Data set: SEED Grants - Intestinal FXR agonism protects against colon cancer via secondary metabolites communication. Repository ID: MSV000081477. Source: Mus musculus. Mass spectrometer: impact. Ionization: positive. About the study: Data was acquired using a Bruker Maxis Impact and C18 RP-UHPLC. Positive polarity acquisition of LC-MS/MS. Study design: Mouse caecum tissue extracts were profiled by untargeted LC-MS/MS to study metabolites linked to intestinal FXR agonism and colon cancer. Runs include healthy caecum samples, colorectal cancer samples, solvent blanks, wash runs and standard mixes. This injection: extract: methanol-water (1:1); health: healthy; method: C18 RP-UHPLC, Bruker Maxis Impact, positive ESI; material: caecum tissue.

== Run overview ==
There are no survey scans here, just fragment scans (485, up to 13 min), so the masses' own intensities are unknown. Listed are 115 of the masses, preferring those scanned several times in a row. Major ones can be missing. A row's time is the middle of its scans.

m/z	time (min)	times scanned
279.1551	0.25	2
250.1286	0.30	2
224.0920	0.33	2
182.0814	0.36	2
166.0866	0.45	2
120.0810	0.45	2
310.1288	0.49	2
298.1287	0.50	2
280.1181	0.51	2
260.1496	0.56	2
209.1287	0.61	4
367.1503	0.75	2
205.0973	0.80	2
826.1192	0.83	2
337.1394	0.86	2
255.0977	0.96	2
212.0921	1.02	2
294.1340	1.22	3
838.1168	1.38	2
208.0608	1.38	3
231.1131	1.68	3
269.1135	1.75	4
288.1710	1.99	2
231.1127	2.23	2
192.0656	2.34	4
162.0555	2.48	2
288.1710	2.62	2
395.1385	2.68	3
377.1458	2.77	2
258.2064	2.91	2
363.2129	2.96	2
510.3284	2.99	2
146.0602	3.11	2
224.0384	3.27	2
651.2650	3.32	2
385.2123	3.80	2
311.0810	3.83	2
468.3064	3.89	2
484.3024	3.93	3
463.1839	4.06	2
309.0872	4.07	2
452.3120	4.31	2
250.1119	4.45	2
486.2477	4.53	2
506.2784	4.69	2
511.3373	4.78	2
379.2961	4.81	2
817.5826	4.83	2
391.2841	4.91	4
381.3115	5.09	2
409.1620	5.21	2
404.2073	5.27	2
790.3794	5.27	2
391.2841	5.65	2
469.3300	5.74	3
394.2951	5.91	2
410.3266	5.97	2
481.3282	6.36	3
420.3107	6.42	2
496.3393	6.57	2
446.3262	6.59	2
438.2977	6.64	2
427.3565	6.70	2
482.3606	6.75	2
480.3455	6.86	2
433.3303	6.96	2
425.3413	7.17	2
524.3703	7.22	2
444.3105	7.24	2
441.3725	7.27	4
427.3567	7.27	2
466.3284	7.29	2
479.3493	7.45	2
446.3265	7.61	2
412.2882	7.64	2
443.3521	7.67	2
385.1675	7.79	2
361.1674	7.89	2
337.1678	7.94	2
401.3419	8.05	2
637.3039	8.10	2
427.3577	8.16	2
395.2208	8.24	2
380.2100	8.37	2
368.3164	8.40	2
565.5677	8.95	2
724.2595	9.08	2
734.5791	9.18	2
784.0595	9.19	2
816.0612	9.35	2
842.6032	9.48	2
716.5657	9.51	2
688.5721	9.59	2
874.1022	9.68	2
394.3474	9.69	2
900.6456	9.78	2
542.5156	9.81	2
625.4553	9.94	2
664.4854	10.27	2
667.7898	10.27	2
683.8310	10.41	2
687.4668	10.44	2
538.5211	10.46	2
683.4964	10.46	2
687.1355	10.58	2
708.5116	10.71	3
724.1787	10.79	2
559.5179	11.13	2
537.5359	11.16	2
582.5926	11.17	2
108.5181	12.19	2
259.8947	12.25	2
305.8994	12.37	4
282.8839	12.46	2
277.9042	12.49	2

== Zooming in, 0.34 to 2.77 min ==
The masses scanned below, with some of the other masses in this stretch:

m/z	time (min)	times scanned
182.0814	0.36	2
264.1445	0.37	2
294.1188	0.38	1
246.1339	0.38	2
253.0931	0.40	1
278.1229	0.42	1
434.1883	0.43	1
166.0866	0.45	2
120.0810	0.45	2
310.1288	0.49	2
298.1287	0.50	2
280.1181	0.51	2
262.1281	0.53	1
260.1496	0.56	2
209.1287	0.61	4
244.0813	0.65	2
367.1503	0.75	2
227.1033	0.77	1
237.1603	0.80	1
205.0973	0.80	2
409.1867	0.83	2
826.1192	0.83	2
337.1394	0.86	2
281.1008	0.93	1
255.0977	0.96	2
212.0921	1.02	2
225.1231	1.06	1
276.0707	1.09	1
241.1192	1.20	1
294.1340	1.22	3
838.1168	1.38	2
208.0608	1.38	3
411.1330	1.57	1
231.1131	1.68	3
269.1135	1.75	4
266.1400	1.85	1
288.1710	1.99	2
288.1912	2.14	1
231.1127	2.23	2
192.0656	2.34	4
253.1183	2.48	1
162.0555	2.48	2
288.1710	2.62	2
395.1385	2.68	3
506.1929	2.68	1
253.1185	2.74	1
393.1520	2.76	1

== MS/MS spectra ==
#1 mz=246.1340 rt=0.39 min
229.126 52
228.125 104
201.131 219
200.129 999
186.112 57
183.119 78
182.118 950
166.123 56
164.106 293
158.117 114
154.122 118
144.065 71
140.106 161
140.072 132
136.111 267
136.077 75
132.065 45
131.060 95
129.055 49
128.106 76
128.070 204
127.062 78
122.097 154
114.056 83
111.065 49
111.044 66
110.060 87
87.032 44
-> Composition C11H20NO5+; not identified further. This scan alone may not settle the call. Estimated probability 0.97.
Peak formulas, by exact mass:
  110.060 = C6H8NO+
  111.044 = C6H7O2+
  114.056 = C5H8NO2+
  122.097 = C8H12N+
  129.055 = C6H9O3+
  144.065 = C6H10NO3+
  154.122 = C9H16NO+ loss of C2H4O4
  164.106 = C10H14NO+
  166.123 = C10H16NO+ loss of CH4O4
  182.118 = C10H16NO2+ loss of CH2O2 + H2O
  186.112 = C9H16NO3+ loss of C2H4O2
  200.129 = C10H18NO3+ loss of CH2O2

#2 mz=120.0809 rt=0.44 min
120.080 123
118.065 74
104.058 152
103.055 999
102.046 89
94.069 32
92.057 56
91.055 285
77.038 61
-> Composition C8H10N+; not identified further. This scan alone may not settle the call. Estimated probability 0.98.
Peak formulas, by exact mass:
  77.038 = C6H5+ loss of C2H5N
  91.055 = C7H7+ loss of CH3N
  103.055 = C8H7+ loss of NH3
  120.080 = C8H10N+ precursor

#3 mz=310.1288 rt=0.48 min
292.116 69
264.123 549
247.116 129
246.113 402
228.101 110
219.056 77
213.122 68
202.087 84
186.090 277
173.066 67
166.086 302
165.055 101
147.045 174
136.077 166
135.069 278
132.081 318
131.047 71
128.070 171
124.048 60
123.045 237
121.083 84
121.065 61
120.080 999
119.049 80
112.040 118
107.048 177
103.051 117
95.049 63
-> Likely formula C15H19NO6 ([M+H]+, ion C15H20NO6+). Estimated probability 0.91. Class: Carboxylic acids and derivatives.
Peak formulas, by exact mass:
  95.049 = C6H7O+
  107.048 = C7H7O+
  112.040 = C5H6NO2+
  119.049 = C8H7O+
  120.080 = C8H10N+
  121.065 = C8H9O+
  123.045 = C7H7O2+
  128.070 = C6H10NO2+
  132.081 = C9H10N+
  135.069 = C8H9NO+•
  147.045 = C9H7O2+
  165.055 = C9H9O3+
  166.086 = C9H12NO2+
  202.087 = C12H12NO2+
  246.113 = C14H16NO3+ loss of CH2O2 + H2O
  264.123 = C14H18NO4+ loss of CH2O2

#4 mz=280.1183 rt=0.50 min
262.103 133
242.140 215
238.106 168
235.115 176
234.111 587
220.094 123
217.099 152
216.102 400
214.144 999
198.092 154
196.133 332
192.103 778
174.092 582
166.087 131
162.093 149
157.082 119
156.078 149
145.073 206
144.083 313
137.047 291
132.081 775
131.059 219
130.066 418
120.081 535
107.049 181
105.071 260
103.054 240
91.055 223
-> Likely formula C14H17NO5 ([M+H]+, ion C14H18NO5+). Estimated probability 0.78. Class: Carboxylic acids and derivatives.
Peak formulas, by exact mass:
  91.055 = C7H7+
  103.054 = C8H7+
  107.049 = C7H7O+
  120.081 = C8H10N+
  130.066 = C9H8N+
  132.081 = C9H10N+
  137.047 = C7H7NO2+•
  166.087 = C9H12NO2+
  174.092 = C11H12NO+
  192.103 = C11H14NO2+ loss of C3H4O3
  196.133 = C11H18NO2+ loss of C3O3
  198.092 = C13H12NO+
  216.102 = C13H14NO2+ loss of CH2O2 + H2O

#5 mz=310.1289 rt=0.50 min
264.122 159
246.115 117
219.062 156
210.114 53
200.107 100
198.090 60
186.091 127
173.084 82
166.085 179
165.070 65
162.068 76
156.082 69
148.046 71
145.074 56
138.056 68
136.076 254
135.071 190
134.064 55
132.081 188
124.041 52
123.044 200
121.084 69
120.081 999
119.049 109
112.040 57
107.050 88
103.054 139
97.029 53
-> Ion formula probably C15H20NO6+. Estimated probability 0.82. Class: Carboxylic acids and derivatives.
Peak formulas, by exact mass:
  97.029 = C5H5O2+
  103.054 = C8H7+
  107.050 = C7H7O+
  112.040 = C5H6NO2+
  119.049 = C8H7O+
  120.081 = C8H10N+
  123.044 = C7H7O2+
  132.081 = C9H10N+
  136.076 = C8H10NO+
  165.070 = C13H9+
  186.091 = C12H12NO+
  200.107 = C13H14NO+

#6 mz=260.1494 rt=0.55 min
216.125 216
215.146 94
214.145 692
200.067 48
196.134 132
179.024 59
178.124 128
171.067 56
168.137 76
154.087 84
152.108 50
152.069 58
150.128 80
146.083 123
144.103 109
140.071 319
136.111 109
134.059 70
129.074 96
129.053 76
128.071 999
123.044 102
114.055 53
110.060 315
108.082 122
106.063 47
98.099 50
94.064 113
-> Likely formula C12H21NO5 ([M+H]+, ion C12H22NO5+). Estimated probability 0.92. Class: Carboxylic acids and derivatives.
Peak formulas, by exact mass:
  108.082 = C7H10N+
  110.060 = C6H8NO+
  114.055 = C5H8NO2+
  123.044 = C7H7O2+
  128.071 = C6H10NO2+
  140.071 = C7H10NO2+
  150.128 = C10H16N+
  152.108 = C9H14NO+
  154.087 = C8H12NO2+
  196.134 = C11H18NO2+ loss of CH2O2 + H2O
  214.145 = C11H20NO3+ loss of CH2O2
  216.125 = C10H18NO4+ loss of C2H4O
Possible structures for C12H21NO5 [M+H]+ (probability):
  CC(=O)C(CCC(=O)O)NC(CC(C)C)C(=O)O (in silico) 0.17
  not listed 0.83

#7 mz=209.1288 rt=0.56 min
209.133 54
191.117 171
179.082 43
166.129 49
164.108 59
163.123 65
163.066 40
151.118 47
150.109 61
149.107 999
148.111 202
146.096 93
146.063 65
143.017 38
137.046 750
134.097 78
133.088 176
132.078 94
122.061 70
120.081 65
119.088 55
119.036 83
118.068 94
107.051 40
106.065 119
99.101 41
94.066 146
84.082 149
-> Composition C11H17N2O2+; not identified further. Estimated probability 0.91.
Peak formulas, by exact mass:
  84.082 = C5H10N+
  94.066 = C6H8N+
  106.065 = C7H8N+
  120.081 = C8H10N+ loss of C3H7NO2
  122.061 = C7H8NO+ loss of C4H9NO
  134.097 = C9H12N+ loss of C2H5NO2
  146.096 = C10H12N+ loss of CH5NO2
  149.107 = C9H13N2+ loss of C2H4O2
  163.123 = C10H15N2+ loss of CH2O2
  164.108 = C10H14NO+ loss of CH3NO
  179.082 = C9H11N2O2+ loss of C2H6

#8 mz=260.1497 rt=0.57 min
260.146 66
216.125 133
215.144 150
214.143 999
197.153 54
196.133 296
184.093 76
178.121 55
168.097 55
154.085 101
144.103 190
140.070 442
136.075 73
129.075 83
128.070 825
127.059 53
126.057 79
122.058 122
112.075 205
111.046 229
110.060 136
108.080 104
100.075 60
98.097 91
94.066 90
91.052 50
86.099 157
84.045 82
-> Likely formula C12H21NO5 ([M+H]+, ion C12H22NO5+).

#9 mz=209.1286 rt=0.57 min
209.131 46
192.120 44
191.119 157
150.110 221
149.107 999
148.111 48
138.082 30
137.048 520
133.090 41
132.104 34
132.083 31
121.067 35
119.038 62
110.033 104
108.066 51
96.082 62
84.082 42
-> Ion formula probably C11H17N2O2+. Estimated probability 0.76.
Peak formulas, by exact mass:
  96.082 = C6H10N+
  137.048 = C7H7NO2+•
  149.107 = C9H13N2+ loss of C2H4O2
  191.119 = C11H15N2O+ loss of H2O
  209.131 = C11H17N2O2+ precursor

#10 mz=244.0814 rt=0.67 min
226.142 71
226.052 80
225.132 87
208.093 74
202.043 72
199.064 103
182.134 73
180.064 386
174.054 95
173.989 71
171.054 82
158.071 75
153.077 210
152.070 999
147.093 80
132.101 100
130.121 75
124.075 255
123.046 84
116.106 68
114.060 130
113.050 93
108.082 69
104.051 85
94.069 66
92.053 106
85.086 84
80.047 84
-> Ion formula probably C10H14NO6+. Estimated probability 0.79.
Peak formulas, by exact mass:
  108.082 = C7H10N+
  124.075 = C7H10NO+
  152.070 = C8H10NO2+ loss of C2H4O4
Possible structures for C10H13NO6 [M+H]+ (probability):
  Cc1ncc(COC(O)C(=O)O)c(CO)c1O 0.40
  Cc1ncc(CO)c(CO)c1OC(O)C(=O)O 0.05
  not listed 0.55

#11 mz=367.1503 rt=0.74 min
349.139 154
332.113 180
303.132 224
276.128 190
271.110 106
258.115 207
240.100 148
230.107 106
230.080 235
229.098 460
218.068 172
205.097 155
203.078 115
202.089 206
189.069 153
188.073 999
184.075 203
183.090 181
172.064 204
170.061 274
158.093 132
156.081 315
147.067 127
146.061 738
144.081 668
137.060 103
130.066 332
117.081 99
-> [M+H]+ of C17H22N2O7; best candidate, uncertain: 1-beta-D-Glucopyranosyl-L-tryptophan, NC(Cc1cn(C2OC(CO)C(O)C(O)C2O)c2ccccc12)C(=O)O. Estimated probability 0.67. Class: Nucleoside and nucleotide analogues.
Peak formulas, by exact mass:
  130.066 = C9H8N+
  137.060 = C8H9O2+
  144.081 = C10H10N+
  146.061 = C9H8NO+
  156.081 = C11H10N+
  170.061 = C11H8NO+
  172.064 = C10H8N2O+•
  183.090 = C9H13NO3+•
  184.075 = C12H10NO+
  189.069 = C15H9+
  205.097 = C11H13N2O2+
  218.068 = C11H10N2O3+•
  229.098 = C13H13N2O2+
  230.080 = C10H14O6+•
  240.100 = C12H16O5+•
  303.132 = C13H21NO7+•
  332.113 = C17H18NO6+ loss of H2O + NH3
  349.139 = C17H21N2O6+ loss of H2O
Possible structures for C17H22N2O7 [M+H]+ (probability):
  1-beta-D-Glucopyranosyl-L-tryptophan, NC(Cc1cn(C2OC(CO)C(O)C(O)C2O)c2ccccc12)C(=O)O 0.67
  Tryptophan 2-C-mannoside, NC(Cc1c(C2OC(CO)C(O)C(O)C2O)[nH]c2ccccc12)C(=O)O 0.09
  not listed 0.24

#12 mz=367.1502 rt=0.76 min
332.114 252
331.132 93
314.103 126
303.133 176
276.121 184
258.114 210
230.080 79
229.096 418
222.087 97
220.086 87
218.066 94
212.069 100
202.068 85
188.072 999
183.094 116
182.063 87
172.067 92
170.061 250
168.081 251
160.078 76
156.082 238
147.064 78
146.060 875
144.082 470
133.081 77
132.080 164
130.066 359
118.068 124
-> C17H22N2O7, [M+H]+: 1-beta-D-Glucopyranosyl-L-tryptophan or an isomer (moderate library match). NC(Cc1cn(C2OC(CO)C(O)C(O)C2O)c2ccccc12)C(=O)O. Class: Nucleoside and nucleotide analogues.
Peak formulas, by exact mass:
  132.080 = C9H10N+
  144.082 = C10H10N+
  146.060 = C9H8NO+
  168.081 = C12H10N+
  170.061 = C11H8NO+
  188.072 = C11H10NO2+
  212.069 = C10H12O5+•
  218.066 = C8H12NO6+
  229.096 = C10H15NO5+•
  258.114 = C15H16NO3+
  303.133 = C16H19N2O4+ loss of CH2O2 + H2O
  314.103 = C17H16NO5+ loss of 2 H2O + NH3
  332.114 = C17H18NO6+ loss of H2O + NH3

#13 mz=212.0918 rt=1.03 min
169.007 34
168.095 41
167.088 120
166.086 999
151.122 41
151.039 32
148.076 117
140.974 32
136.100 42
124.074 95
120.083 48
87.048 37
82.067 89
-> Likely formula C10H13NO4 ([M+H]+, ion C10H14NO4+). This scan alone may not settle the call. Estimated probability 0.76.
Peak formulas, by exact mass:
  148.076 = C9H10NO+ loss of CH2O2 + H2O
  166.086 = C9H12NO2+ loss of CH2O2

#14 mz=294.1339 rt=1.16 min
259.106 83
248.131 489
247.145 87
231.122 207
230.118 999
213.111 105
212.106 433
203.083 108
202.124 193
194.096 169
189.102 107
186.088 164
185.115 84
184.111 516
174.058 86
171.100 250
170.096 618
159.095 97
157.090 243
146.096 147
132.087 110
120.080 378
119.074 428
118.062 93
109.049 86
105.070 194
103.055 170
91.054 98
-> Likely formula C15H19NO5 ([M+H]+, ion C15H20NO5+). Estimated probability 0.93. Class: Carboxylic acids and derivatives.
Peak formulas, by exact mass:
  91.054 = C7H7+
  103.055 = C8H7+
  105.070 = C8H9+
  109.049 = C3H9O4+
  119.074 = C8H9N+•
  120.080 = C8H10N+
  146.096 = C10H12N+
  170.096 = C12H12N+
  194.096 = C14H12N+
  202.124 = C13H16NO+ loss of C2H4O4
  212.106 = C11H16O4+•
  230.118 = C14H16NO2+ loss of CH2O2 + H2O
Possible structures for C15H19NO5 [M+H]+ (probability):
  CC(=O)C(CCC(=O)O)NC(Cc1ccccc1)C(=O)O (in silico) 0.17
  not listed 0.83

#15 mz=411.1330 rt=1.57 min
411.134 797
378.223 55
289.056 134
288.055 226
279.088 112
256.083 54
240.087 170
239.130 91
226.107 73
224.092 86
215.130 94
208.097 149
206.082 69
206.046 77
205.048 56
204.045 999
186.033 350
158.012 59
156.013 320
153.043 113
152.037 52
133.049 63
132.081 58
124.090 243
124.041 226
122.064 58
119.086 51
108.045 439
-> Likely formula C17H22N4O6S ([M+H]+, ion C17H23N4O6S+). Estimated probability 0.88.
Peak formulas, by exact mass:
  108.045 = C6H6NO+
  119.086 = C9H11+
  122.064 = C4H12NOS+
  124.041 = C6H6NO2+
  132.081 = C9H10N+
  133.049 = C5H9O4+
  153.043 = C7H7NO3+•
  156.013 = C6H6NO2S+
  158.012 = C2H8NO5S+
  186.033 = C6H8N3O2S+
  206.046 = C10H8NO4+
  206.082 = C11H12NO3+
  208.097 = C11H14NO3+
  215.130 = C12H15N4+
  224.092 = C11H14NO4+
  226.107 = C11H16NO4+
  239.130 = C14H15N4+
  240.087 = C11H14NO5+
  256.083 = C11H14NO6+
  279.088 = C15H11N4O2+
  288.055 = C11H14NO6S+
  289.056 = C12H9N4O5+
  411.134 = C17H23N4O6S+ precursor
Possible structures for C17H22N4O6S [M+H]+ (probability):
  Cc1cc(C)nc(NS(=O)(=O)c2ccc(NC3OCC(O)C(O)C3O)cc2)n1 (in silico) 0.16
  Cc1cc(C)nc(NS(=O)(=O)c2ccc(NC3OC(CO)C(O)C3O)cc2)n1 (in silico) 0.04
  not listed 0.80

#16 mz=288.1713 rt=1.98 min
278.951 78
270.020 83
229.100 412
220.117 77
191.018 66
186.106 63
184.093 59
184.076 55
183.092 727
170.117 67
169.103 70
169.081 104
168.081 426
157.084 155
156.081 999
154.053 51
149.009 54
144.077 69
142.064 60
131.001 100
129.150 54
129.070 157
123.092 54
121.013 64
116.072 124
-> Likely formula C16H21N3O2 ([M+H]+, ion C16H22N3O2+). This scan alone may not settle the call. Estimated probability 0.79.
Peak formulas, by exact mass:
  123.092 = C7H11N2+
  129.070 = C10H9+
  144.077 = C5H10N3O2+
  156.081 = C11H10N+
  168.081 = C12H10N+
  183.092 = C12H11N2+
  184.076 = C12H10NO+

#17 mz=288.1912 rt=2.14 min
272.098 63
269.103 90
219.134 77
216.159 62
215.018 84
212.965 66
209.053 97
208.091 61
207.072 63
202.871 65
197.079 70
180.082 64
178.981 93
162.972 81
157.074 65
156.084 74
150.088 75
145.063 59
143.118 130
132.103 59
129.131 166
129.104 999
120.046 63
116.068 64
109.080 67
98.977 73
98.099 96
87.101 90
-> Ion formula probably C13H26N3O4+. Much of the strong signal is not assigned to this ion.

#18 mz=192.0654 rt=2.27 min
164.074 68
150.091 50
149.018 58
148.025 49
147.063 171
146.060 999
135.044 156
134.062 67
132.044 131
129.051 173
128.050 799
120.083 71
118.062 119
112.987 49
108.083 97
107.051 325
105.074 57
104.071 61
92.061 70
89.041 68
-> [M+H]+ of C10H9NO3; best candidate, uncertain: (2-oxo-2,3-dihydro-1H-indol-3-yl)acetic acid, O=C(O)CC1C(O)=Nc2ccccc21. Estimated probability 0.59. Class: Indoles and derivatives. This scan alone may not settle the call.
Peak formulas, by exact mass:
  128.050 = C9H6N+ loss of CH2O2 + H2O
  132.044 = C8H6NO+ loss of C2H4O2
  135.044 = C8H7O2+ loss of C2H3NO
  146.060 = C9H8NO+ loss of CH2O2
Possible structures for C10H9NO3 [M+H]+ (probability):
  (2-oxo-2,3-dihydro-1H-indol-3-yl)acetic acid, O=C(O)CC1C(O)=Nc2ccccc21 0.59
  3-(2-hydroxyacetyl)-1,3-dihydroindol-2-one, O=C(CO)C1C(=O)Nc2ccccc21 0.08
  not listed 0.33

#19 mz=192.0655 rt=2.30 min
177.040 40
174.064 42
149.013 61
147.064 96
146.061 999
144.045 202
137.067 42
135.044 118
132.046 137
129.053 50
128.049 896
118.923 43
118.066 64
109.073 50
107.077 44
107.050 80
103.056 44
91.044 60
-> [M+H]+ of C10H9NO3; best candidate, uncertain: (2-oxo-2,3-dihydro-1H-indol-3-yl)acetic acid, O=C(O)CC1C(O)=Nc2ccccc21. Estimated probability 0.62. Class: Indoles and derivatives.
Peak formulas, by exact mass:
  107.050 = C7H7O+ loss of C3H3NO2
  118.066 = C8H8N+ loss of C2H2O3
  128.049 = C9H6N+ loss of CH2O2 + H2O
  135.044 = C8H7O2+ loss of C2H3NO
  144.045 = C9H6NO+ loss of CH4O2
  146.061 = C9H8NO+ loss of CH2O2
Possible structures for C10H9NO3 [M+H]+ (probability):
  (2-oxo-2,3-dihydro-1H-indol-3-yl)acetic acid, O=C(O)CC1C(O)=Nc2ccccc21 0.62
  3-(2-hydroxyacetyl)-1,3-dihydroindol-2-one, O=C(CO)C1C(=O)Nc2ccccc21 0.09
  not listed 0.29

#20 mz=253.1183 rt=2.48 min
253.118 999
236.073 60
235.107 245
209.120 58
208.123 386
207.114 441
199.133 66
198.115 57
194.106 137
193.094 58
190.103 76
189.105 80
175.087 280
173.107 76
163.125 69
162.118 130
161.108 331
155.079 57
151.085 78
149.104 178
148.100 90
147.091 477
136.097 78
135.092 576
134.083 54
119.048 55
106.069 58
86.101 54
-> [M+H]+ of C12H16N2O4; best candidate, uncertain: 3-ethyl-2,5-pyrazinedipropanoic acid, CCc1nc(CCC(=O)O)cnc1CCC(=O)O. Estimated probability 0.53.
Peak formulas, by exact mass:
  135.092 = C8H11N2+
  148.100 = C9H12N2+•
  161.108 = C10H13N2+ loss of C2H4O4
  173.107 = C11H13N2+ loss of CH4O4
  175.087 = C10H11N2O+ loss of C2H6O3
  194.106 = C10H14N2O2+•
  207.114 = C11H15N2O2+ loss of CH2O2
  235.107 = C12H15N2O3+ loss of H2O
  253.118 = C12H17N2O4+ precursor
Possible structures for C12H16N2O4 [M+H]+ (probability):
  3-ethyl-2,5-pyrazinedipropanoic acid, CCc1nc(CCC(=O)O)cnc1CCC(=O)O 0.53
  Cc1nc(CCC(=O)O)c(C)nc1CCC(=O)O 0.11
  not listed 0.36

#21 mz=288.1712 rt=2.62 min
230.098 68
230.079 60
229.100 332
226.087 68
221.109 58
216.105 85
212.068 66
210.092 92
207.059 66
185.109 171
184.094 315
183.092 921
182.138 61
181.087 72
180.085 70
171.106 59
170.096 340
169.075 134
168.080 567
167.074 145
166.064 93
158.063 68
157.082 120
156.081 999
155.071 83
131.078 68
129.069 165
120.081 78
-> Likely formula C16H21N3O2 ([M+H]+, ion C16H22N3O2+). This scan alone may not settle the call. Estimated probability 0.73.
Peak formulas, by exact mass:
  120.081 = C8H10N+
  156.081 = C11H10N+
  167.074 = C12H9N+•
  168.080 = C12H10N+
  183.092 = C12H11N2+
  210.092 = C14H12NO+
  221.109 = C15H13N2+

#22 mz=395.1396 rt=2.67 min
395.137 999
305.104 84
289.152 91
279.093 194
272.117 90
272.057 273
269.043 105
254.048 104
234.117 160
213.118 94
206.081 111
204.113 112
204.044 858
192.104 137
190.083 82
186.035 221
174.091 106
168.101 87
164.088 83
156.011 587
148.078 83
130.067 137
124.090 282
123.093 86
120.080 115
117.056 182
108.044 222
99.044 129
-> Likely formula C17H22N4O5S ([M+H]+, ion C17H23N4O5S+). Estimated probability 0.87. Class: Benzene and substituted derivatives.
Peak formulas, by exact mass:
  99.044 = C5H7O2+
  108.044 = C6H6NO+
  120.080 = C8H10N+
  156.011 = C4H4N4OS+•
  168.101 = C7H12N4O+•
  174.091 = C11H12NO+
  190.083 = C6H12N3O4+
  204.113 = C11H14N3O+
  206.081 = C9H10N4O2+•
  213.118 = C9H17N4S+
  254.048 = C11H12NO4S+
  272.057 = C14H10NO5+
  279.093 = C12H15N4O2S+
  305.104 = C17H13N4O2+
  395.137 = C17H23N4O5S+ precursor
Possible structures for C17H22N4O5S [M+H]+ (probability):
  Cc1cc(C)nc(NS(=O)(=O)c2ccc(NC3CC(O)C(CO)O3)cc2)n1 (in silico) 0.17
  not listed 0.83

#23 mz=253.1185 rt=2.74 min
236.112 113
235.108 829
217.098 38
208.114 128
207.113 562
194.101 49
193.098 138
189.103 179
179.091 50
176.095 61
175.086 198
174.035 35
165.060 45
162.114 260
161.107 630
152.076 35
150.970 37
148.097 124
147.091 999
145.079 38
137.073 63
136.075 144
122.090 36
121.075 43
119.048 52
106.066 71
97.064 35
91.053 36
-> Likely formula C12H16N2O4 ([M+H]+, ion C12H17N2O4+). Estimated probability 0.97. Class: Diazines.
Peak formulas, by exact mass:
  106.066 = C7H8N+
  121.075 = C7H9N2+
  136.075 = C8H10NO+
  147.091 = C9H11N2+
  161.107 = C10H13N2+ loss of C2H4O4
  175.086 = C10H11N2O+ loss of C2H6O3
  189.103 = C11H13N2O+ loss of CH2O2 + H2O
  193.098 = C10H13N2O2+ loss of C2H4O2
  207.113 = C11H15N2O2+ loss of CH2O2
  235.108 = C12H15N2O3+ loss of H2O
Possible structures for C12H16N2O4 [M+H]+ (probability):
  3-ethyl-2,5-pyrazinedipropanoic acid, CCc1nc(CCC(=O)O)cnc1CCC(=O)O 0.43
  Cc1nc(CCC(=O)O)c(C)nc1CCC(=O)O 0.11
  O=C(O)CCCc1cnc(CCCC(=O)O)cn1 (in silico) 0.03
  not listed 0.43

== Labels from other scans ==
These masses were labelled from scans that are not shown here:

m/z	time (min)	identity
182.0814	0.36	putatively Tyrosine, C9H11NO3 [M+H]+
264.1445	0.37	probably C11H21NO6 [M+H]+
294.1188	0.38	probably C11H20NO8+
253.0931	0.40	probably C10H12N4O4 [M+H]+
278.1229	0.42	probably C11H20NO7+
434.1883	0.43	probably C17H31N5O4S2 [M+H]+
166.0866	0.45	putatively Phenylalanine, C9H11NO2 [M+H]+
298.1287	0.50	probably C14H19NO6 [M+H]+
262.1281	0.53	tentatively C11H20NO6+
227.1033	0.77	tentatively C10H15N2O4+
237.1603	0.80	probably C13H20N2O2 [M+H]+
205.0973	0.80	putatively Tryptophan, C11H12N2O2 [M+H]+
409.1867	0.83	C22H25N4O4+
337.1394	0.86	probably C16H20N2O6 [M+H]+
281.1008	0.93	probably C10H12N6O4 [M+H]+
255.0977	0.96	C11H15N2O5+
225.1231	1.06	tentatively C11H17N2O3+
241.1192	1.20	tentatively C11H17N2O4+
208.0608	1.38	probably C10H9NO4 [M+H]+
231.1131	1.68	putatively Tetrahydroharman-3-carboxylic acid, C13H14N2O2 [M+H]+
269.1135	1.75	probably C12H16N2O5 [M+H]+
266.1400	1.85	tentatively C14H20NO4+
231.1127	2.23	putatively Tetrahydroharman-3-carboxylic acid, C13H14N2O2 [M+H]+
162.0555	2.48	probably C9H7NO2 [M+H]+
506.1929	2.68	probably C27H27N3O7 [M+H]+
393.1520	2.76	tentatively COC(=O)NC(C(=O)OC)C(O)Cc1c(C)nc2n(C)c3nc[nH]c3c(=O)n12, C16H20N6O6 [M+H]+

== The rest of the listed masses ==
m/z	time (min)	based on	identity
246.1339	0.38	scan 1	probably C11H20NO5+
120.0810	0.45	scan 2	probably C8H10N+
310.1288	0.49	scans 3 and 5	probably C15H19NO6 [M+H]+
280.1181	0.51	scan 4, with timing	probably [M+H-H2O]+ of the molecule that gives 298.1287 (C14H19NO6)
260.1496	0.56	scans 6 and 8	probably C12H21NO5 [M+H]+
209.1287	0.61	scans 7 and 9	C11H17N2O2+
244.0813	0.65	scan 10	tentatively C10H14NO6+
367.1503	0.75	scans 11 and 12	tentatively 1-beta-D-Glucopyranosyl-L-tryptophan, C17H22N2O7 [M+H]+
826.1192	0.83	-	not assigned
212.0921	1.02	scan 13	probably C10H13NO4 [M+H]+
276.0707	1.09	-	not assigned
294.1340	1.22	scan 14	probably C15H19NO5 [M+H]+
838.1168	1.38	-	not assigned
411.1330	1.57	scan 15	probably C17H22N4O6S [M+H]+
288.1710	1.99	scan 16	probably C16H21N3O2 [M+H]+
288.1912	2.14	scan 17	tentatively C13H26N3O4+ (the spectrum may be mixed)
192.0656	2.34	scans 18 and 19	tentatively (2-oxo-2,3-dihydro-1H-indol-3-yl)acetic acid, C10H9NO3 [M+H]+
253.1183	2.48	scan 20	tentatively 3-ethyl-2,5-pyrazinedipropanoic acid, C12H16N2O4 [M+H]+
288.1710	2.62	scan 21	probably C16H21N3O2 [M+H]+
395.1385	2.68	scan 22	probably C17H22N4O5S [M+H]+
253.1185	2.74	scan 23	probably C12H16N2O4 [M+H]+

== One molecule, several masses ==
- At 0.50 min, 2 masses probably come from one molecule, C14H19NO6: 298.1287 [M+H]+ and 280.1181 [M+H-H2O]+.